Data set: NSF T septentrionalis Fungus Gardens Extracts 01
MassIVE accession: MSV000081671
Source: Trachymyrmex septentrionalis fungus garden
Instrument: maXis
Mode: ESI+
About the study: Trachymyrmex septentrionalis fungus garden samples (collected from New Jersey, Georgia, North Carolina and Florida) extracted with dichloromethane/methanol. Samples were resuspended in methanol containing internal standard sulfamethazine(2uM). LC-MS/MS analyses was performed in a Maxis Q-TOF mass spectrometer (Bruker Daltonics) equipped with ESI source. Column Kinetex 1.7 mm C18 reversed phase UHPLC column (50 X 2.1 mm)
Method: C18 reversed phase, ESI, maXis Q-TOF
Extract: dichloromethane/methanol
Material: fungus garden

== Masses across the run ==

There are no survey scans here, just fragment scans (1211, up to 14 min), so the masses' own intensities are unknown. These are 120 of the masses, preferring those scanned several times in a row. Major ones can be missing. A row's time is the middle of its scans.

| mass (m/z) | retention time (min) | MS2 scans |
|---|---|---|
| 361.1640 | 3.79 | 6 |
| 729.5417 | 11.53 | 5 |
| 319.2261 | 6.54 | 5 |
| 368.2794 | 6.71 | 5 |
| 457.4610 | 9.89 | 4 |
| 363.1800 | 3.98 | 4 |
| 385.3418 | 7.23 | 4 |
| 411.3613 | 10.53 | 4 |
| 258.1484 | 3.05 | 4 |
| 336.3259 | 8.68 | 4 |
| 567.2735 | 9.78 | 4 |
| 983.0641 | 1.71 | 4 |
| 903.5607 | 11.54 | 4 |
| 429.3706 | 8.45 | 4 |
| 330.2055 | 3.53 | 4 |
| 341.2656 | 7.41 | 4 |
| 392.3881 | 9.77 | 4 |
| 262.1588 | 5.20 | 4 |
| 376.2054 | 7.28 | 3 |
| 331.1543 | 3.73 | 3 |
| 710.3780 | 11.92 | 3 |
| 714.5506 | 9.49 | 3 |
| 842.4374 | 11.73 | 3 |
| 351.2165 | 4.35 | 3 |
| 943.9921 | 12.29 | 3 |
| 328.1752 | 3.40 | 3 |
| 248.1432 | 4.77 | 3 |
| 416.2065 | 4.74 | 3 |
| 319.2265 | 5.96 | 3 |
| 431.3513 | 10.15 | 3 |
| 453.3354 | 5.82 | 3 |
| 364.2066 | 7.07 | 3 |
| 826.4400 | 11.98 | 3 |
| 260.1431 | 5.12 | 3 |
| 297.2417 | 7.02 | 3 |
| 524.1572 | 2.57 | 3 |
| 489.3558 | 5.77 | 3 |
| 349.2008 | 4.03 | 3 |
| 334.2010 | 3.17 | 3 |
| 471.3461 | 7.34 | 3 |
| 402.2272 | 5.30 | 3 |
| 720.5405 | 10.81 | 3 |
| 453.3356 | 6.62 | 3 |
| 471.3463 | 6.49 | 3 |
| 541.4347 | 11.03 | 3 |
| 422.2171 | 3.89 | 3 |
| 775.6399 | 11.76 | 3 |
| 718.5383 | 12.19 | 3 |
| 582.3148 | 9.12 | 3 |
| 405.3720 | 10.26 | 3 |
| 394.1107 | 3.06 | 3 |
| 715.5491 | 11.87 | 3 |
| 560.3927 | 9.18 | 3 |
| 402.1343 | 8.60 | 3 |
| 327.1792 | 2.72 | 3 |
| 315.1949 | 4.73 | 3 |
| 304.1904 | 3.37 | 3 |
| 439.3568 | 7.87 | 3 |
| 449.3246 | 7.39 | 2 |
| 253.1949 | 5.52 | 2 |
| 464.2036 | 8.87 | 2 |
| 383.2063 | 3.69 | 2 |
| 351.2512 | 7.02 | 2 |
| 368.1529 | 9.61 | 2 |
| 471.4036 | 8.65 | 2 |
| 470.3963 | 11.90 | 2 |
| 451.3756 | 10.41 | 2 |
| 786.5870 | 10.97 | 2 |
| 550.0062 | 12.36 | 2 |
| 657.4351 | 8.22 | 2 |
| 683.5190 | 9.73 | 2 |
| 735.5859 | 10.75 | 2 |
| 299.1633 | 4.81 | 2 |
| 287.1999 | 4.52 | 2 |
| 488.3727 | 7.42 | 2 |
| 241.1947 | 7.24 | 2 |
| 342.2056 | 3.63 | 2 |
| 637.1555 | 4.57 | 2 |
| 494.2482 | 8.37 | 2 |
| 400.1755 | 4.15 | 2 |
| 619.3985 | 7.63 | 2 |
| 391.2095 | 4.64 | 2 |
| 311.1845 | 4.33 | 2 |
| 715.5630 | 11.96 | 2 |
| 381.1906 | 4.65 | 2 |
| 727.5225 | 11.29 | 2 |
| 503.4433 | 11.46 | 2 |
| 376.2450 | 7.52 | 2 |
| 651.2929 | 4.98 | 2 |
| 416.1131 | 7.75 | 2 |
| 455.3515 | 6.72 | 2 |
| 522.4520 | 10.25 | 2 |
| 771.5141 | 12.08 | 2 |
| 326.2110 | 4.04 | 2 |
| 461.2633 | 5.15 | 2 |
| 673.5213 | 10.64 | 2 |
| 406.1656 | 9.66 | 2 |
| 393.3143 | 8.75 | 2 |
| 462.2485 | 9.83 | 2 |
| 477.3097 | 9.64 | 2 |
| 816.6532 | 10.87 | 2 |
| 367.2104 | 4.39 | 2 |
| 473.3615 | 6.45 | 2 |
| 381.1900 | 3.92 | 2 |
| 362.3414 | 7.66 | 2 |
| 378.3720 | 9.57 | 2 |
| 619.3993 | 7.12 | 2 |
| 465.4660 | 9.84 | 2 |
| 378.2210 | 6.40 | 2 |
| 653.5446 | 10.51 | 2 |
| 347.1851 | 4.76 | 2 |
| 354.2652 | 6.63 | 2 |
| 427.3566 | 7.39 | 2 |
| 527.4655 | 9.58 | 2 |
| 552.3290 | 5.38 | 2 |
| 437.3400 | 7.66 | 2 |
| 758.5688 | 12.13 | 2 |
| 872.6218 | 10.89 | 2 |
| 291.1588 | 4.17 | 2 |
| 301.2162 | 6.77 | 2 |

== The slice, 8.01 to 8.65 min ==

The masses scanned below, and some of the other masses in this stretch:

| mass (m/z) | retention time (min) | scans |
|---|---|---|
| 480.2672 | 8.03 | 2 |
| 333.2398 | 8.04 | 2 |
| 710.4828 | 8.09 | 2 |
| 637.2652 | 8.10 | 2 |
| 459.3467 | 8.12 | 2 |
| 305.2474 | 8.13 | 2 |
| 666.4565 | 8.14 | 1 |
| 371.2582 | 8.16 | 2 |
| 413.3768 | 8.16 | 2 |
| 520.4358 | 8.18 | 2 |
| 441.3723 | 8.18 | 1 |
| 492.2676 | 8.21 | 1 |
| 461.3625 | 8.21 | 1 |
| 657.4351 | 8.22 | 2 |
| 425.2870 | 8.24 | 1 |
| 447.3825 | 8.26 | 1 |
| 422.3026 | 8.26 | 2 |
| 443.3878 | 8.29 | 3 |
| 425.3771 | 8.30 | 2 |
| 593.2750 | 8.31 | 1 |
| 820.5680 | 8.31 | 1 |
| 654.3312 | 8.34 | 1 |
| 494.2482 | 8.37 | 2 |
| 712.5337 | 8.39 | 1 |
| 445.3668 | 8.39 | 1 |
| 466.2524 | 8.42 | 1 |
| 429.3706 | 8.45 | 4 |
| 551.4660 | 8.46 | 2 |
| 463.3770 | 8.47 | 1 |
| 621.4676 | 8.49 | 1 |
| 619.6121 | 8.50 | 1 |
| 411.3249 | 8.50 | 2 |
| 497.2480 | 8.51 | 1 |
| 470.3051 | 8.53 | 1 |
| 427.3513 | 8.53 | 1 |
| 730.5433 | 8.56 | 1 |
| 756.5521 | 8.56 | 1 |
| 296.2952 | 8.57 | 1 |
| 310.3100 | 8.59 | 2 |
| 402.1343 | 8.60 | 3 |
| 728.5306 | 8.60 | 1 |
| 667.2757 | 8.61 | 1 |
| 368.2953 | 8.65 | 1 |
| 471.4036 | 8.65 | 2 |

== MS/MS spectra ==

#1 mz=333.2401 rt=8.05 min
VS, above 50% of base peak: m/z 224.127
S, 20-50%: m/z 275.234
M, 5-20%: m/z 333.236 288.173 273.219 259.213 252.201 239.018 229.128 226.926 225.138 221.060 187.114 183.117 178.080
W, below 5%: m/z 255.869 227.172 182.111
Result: Tentative composition C19H34NaO3+. Another ion of the same compound would help confirm this. Some main peaks are unassigned, so the spectrum may be mixed.

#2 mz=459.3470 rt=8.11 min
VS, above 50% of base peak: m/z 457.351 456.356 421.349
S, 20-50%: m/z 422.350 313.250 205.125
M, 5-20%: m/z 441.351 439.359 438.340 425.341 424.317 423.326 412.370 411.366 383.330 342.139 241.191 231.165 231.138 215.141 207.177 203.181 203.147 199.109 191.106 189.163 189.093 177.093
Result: Tentative composition C29H47O4+. Some main peaks are unassigned, so the spectrum may be mixed.

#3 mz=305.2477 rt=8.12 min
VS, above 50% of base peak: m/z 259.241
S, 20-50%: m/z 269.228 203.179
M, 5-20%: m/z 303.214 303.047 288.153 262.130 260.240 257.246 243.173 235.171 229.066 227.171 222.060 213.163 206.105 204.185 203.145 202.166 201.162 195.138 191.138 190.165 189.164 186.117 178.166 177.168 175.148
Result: C20H33O2+; most likely C20H32O2 as [M+H]+. No structure assigned. (p = 0.80).
Possible structures for C20H32O2 [M+H]+ (probability): 8(14)-Abietenic acid, CC(C)C1C=C2CCC3C(C)(C(=O)O)CCCC3(C)C2CC1, p=0.07; 8-Abietenic acid, CC(C)C1CCC2=C(CCC3C(C)(C(=O)O)CCCC23C)C1, p=0.03; none of these, p=0.90
Peak formulas, by exact mass: 175.148 C13H19+ (loss of C7H14O2); 189.164 C14H21+ (loss of C6H12O2); 195.138 C12H19O2+ (loss of C8H14); 203.179 C15H23+ (loss of C5H10O2); 243.173 C17H23O+; 259.241 C19H31+ (loss of CH2O2)

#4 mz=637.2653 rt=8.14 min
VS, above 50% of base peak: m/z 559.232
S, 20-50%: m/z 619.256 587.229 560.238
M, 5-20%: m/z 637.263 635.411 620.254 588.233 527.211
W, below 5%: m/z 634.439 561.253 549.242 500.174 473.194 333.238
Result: C36H37N4O7+; most likely C36H36N4O7 as [M+H]+. No structure assigned. (p = 0.91).
Peak formulas, by exact mass: 559.232 C34H31N4O4+ (loss of C2H6O3); 587.229 C35H31N4O5+; 619.256 C36H35N4O6+ (loss of H2O); 637.263 precursor

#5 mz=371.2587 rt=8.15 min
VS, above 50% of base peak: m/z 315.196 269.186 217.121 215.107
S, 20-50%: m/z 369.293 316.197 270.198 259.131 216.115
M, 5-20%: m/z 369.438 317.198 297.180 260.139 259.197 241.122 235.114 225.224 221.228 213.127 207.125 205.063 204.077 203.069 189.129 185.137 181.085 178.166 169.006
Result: Tentative composition C24H35O3+. (p = 0.57).
Peak formulas, by exact mass: 181.085 C10H13O3+ (loss of C14H22); 213.127 C15H17O+ (loss of C9H18O2); 215.107 C14H15O2+ (loss of C10H20O); 216.115 C14H16O2+•; 217.121 C14H17O2+ (loss of C10H18O); 241.122 C16H17O2+ (loss of C8H18O); 260.139 C16H20O3+•; 270.198 C19H26O+•; 315.196 C20H27O3+ (loss of C4H8)

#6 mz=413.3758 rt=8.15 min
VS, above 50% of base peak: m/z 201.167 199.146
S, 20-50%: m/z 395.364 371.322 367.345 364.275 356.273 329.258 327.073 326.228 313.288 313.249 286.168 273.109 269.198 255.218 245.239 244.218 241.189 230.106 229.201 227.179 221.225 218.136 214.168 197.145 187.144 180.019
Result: The ion is C29H49O+. A better scan would help confirm this.

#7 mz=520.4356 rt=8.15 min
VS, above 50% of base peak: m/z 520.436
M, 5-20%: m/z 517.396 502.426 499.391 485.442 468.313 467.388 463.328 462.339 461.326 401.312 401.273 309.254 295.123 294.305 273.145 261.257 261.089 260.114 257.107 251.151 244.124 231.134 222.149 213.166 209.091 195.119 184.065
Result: Tentative composition C32H58NO4+.

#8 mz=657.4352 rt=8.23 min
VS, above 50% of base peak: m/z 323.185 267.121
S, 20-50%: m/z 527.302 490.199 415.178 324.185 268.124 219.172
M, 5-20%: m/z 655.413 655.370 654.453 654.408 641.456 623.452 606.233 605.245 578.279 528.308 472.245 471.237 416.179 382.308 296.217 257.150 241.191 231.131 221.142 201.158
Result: The ion is C39H61O8+. A better scan would help confirm this.

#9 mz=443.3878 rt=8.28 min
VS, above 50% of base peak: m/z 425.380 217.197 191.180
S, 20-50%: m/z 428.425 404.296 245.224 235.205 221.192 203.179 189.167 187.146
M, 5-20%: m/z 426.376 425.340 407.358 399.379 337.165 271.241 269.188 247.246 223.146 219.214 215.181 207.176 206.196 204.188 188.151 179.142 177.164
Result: The ion is C30H51O2+.

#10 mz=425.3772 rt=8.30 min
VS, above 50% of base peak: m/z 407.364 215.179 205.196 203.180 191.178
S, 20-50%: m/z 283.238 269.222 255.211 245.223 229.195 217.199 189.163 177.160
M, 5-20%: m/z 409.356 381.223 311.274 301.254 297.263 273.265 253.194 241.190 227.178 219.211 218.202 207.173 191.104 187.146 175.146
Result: The ion is C30H49O+.

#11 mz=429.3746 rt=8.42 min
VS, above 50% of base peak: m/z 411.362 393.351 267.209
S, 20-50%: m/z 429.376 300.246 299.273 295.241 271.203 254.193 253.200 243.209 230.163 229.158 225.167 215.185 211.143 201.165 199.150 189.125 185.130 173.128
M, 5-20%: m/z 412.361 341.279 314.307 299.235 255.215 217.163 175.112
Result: The ion is C29H49O2+. A better scan would help confirm this. Some main peaks are unassigned, so the spectrum may be mixed.

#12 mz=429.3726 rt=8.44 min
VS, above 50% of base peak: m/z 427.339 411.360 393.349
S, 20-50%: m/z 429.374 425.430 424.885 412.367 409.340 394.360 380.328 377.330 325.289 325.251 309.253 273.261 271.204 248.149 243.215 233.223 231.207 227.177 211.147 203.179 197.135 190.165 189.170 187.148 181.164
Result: The ion is C29H49O2+. Some main peaks are unassigned, so the spectrum may be mixed.

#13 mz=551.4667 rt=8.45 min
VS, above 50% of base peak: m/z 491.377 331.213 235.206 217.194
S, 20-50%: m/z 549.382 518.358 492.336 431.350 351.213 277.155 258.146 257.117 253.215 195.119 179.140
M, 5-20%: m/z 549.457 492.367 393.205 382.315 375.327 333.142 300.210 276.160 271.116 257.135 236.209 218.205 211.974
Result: Tentative composition C34H63O5+. Some main peaks are unassigned, so the spectrum may be mixed.

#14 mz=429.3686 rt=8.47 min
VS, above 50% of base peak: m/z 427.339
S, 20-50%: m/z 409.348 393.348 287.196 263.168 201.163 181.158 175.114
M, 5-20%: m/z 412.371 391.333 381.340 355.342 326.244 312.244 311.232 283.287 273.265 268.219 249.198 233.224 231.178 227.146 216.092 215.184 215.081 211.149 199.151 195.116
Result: Mass differences fit 2 H2O to 393.348. Formula: undetermined. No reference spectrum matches.

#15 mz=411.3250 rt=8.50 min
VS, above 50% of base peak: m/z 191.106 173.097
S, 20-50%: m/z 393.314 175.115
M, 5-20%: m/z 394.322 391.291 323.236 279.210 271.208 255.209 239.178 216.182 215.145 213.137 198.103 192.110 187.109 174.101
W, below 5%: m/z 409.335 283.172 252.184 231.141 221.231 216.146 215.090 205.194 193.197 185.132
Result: C28H43O2+; most likely C28H42O2 as [M+H]+. No structure assigned. (p = 0.90).
Possible structures (probability): C=C(CCC(C)C1CCC2C3=C(CCC21C)C1(C)CCC(O)CC1=CC3=O)C(C)C as [M+H]+ (in silico), p=0.18; Ergosterol peroxide, CC(C)C(C)C=CC(C)C1CCC2C1(C)CCC1C23C=CC2(CC(O)CCC12C)OO3 as [M+H-H2O]+, p=0.13; none of these, p=0.69
Peak formulas, by exact mass: 173.097 C12H13O+; 185.132 C14H17+; 191.106 C12H15O2+; 239.178 C18H23+ (loss of C10H20O2); 279.210 C21H27+ (loss of C7H16O2); 323.236 C23H31O+ (loss of C5H12O); 393.314 C28H41O+ (loss of H2O); 394.322 C28H42O+•

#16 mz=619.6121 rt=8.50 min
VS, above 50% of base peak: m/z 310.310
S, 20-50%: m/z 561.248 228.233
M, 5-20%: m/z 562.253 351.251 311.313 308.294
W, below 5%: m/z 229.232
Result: Tentative composition C40H79N2O2+. Another ion of the same compound would help confirm this. (p = 0.58).
Peak formulas, by exact mass: 308.294 C20H38NO+; 310.310 C20H40NO+

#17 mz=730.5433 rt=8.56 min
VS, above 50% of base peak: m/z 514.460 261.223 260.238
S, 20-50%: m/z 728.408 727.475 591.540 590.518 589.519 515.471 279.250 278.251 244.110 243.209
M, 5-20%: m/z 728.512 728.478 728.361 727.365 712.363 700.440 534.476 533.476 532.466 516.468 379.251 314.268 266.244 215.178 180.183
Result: Tentative composition C40H76NO10+. A better scan would help confirm this.

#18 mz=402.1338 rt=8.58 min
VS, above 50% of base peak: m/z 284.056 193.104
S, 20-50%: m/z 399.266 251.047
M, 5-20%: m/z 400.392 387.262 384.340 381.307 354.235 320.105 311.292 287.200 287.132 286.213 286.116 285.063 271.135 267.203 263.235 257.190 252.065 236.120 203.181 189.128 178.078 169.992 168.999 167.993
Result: Tentative composition C25H24NS2+. Another ion of the same compound would help confirm this. Some main peaks are unassigned, so the spectrum may be mixed.

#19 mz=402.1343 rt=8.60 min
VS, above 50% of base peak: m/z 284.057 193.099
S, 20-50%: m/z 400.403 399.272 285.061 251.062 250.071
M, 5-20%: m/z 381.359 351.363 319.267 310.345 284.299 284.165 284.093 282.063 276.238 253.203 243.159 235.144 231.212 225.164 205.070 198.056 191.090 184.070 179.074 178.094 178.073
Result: Formula: undetermined. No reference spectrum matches.

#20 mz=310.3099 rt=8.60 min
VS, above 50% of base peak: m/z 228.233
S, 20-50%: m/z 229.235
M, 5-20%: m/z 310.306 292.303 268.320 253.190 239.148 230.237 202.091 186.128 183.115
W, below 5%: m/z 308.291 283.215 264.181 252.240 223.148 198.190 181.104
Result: Tentative composition C20H40NO+. A better scan would help confirm this.

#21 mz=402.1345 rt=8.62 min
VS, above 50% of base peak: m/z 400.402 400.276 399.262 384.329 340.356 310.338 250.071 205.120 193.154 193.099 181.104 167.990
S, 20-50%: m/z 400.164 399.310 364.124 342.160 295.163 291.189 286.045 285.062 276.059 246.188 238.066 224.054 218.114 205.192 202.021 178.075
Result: Tentative composition C25H24NS2+. Another ion of the same compound would help confirm this. Some main peaks are unassigned, so the spectrum may be mixed.

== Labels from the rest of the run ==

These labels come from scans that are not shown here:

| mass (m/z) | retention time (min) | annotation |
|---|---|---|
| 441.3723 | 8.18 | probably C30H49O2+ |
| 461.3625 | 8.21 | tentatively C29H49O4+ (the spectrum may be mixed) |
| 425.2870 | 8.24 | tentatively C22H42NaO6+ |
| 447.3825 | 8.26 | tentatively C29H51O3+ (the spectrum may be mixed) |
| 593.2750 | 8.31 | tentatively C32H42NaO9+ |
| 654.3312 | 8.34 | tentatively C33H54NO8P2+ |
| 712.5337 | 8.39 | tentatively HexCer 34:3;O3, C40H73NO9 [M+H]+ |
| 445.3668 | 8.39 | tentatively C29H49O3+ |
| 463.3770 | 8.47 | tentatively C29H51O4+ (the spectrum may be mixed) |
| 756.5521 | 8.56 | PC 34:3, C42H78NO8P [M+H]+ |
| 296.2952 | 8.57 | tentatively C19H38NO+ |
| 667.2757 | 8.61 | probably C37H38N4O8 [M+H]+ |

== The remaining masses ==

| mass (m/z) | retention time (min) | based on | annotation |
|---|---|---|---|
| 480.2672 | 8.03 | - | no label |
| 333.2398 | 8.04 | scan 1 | tentatively C19H34NaO3+ (the spectrum may be mixed) |
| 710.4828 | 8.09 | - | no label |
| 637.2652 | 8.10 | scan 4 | probably C36H36N4O7 [M+H]+ |
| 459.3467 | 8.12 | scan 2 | tentatively C29H47O4+ (the spectrum may be mixed) |
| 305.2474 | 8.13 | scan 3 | probably C20H32O2 [M+H]+ |
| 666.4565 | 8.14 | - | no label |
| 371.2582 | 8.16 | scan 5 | tentatively C24H35O3+ |
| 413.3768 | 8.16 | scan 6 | probably C29H49O+ |
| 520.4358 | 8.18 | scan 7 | tentatively C32H58NO4+ |
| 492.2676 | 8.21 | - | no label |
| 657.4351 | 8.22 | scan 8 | probably C39H61O8+ |
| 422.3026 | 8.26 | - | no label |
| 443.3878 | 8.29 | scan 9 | probably C30H51O2+ |
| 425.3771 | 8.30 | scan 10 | probably C30H49O+ |
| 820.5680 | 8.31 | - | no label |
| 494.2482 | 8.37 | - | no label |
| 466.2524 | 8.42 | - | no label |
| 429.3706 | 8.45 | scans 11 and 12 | probably C29H49O2+ (the spectrum may be mixed) |
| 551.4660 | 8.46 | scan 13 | tentatively C34H63O5+ (the spectrum may be mixed) |
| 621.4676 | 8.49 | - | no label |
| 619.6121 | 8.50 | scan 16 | tentatively C40H79N2O2+ |
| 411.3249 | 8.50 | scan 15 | probably C28H42O2 [M+H]+ |
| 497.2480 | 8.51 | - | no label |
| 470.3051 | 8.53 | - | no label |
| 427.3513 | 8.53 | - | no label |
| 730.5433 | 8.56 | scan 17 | tentatively C40H76NO10+ |
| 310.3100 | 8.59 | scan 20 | tentatively C20H40NO+ |
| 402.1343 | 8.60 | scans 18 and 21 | tentatively C25H24NS2+ (the spectrum may be mixed) |
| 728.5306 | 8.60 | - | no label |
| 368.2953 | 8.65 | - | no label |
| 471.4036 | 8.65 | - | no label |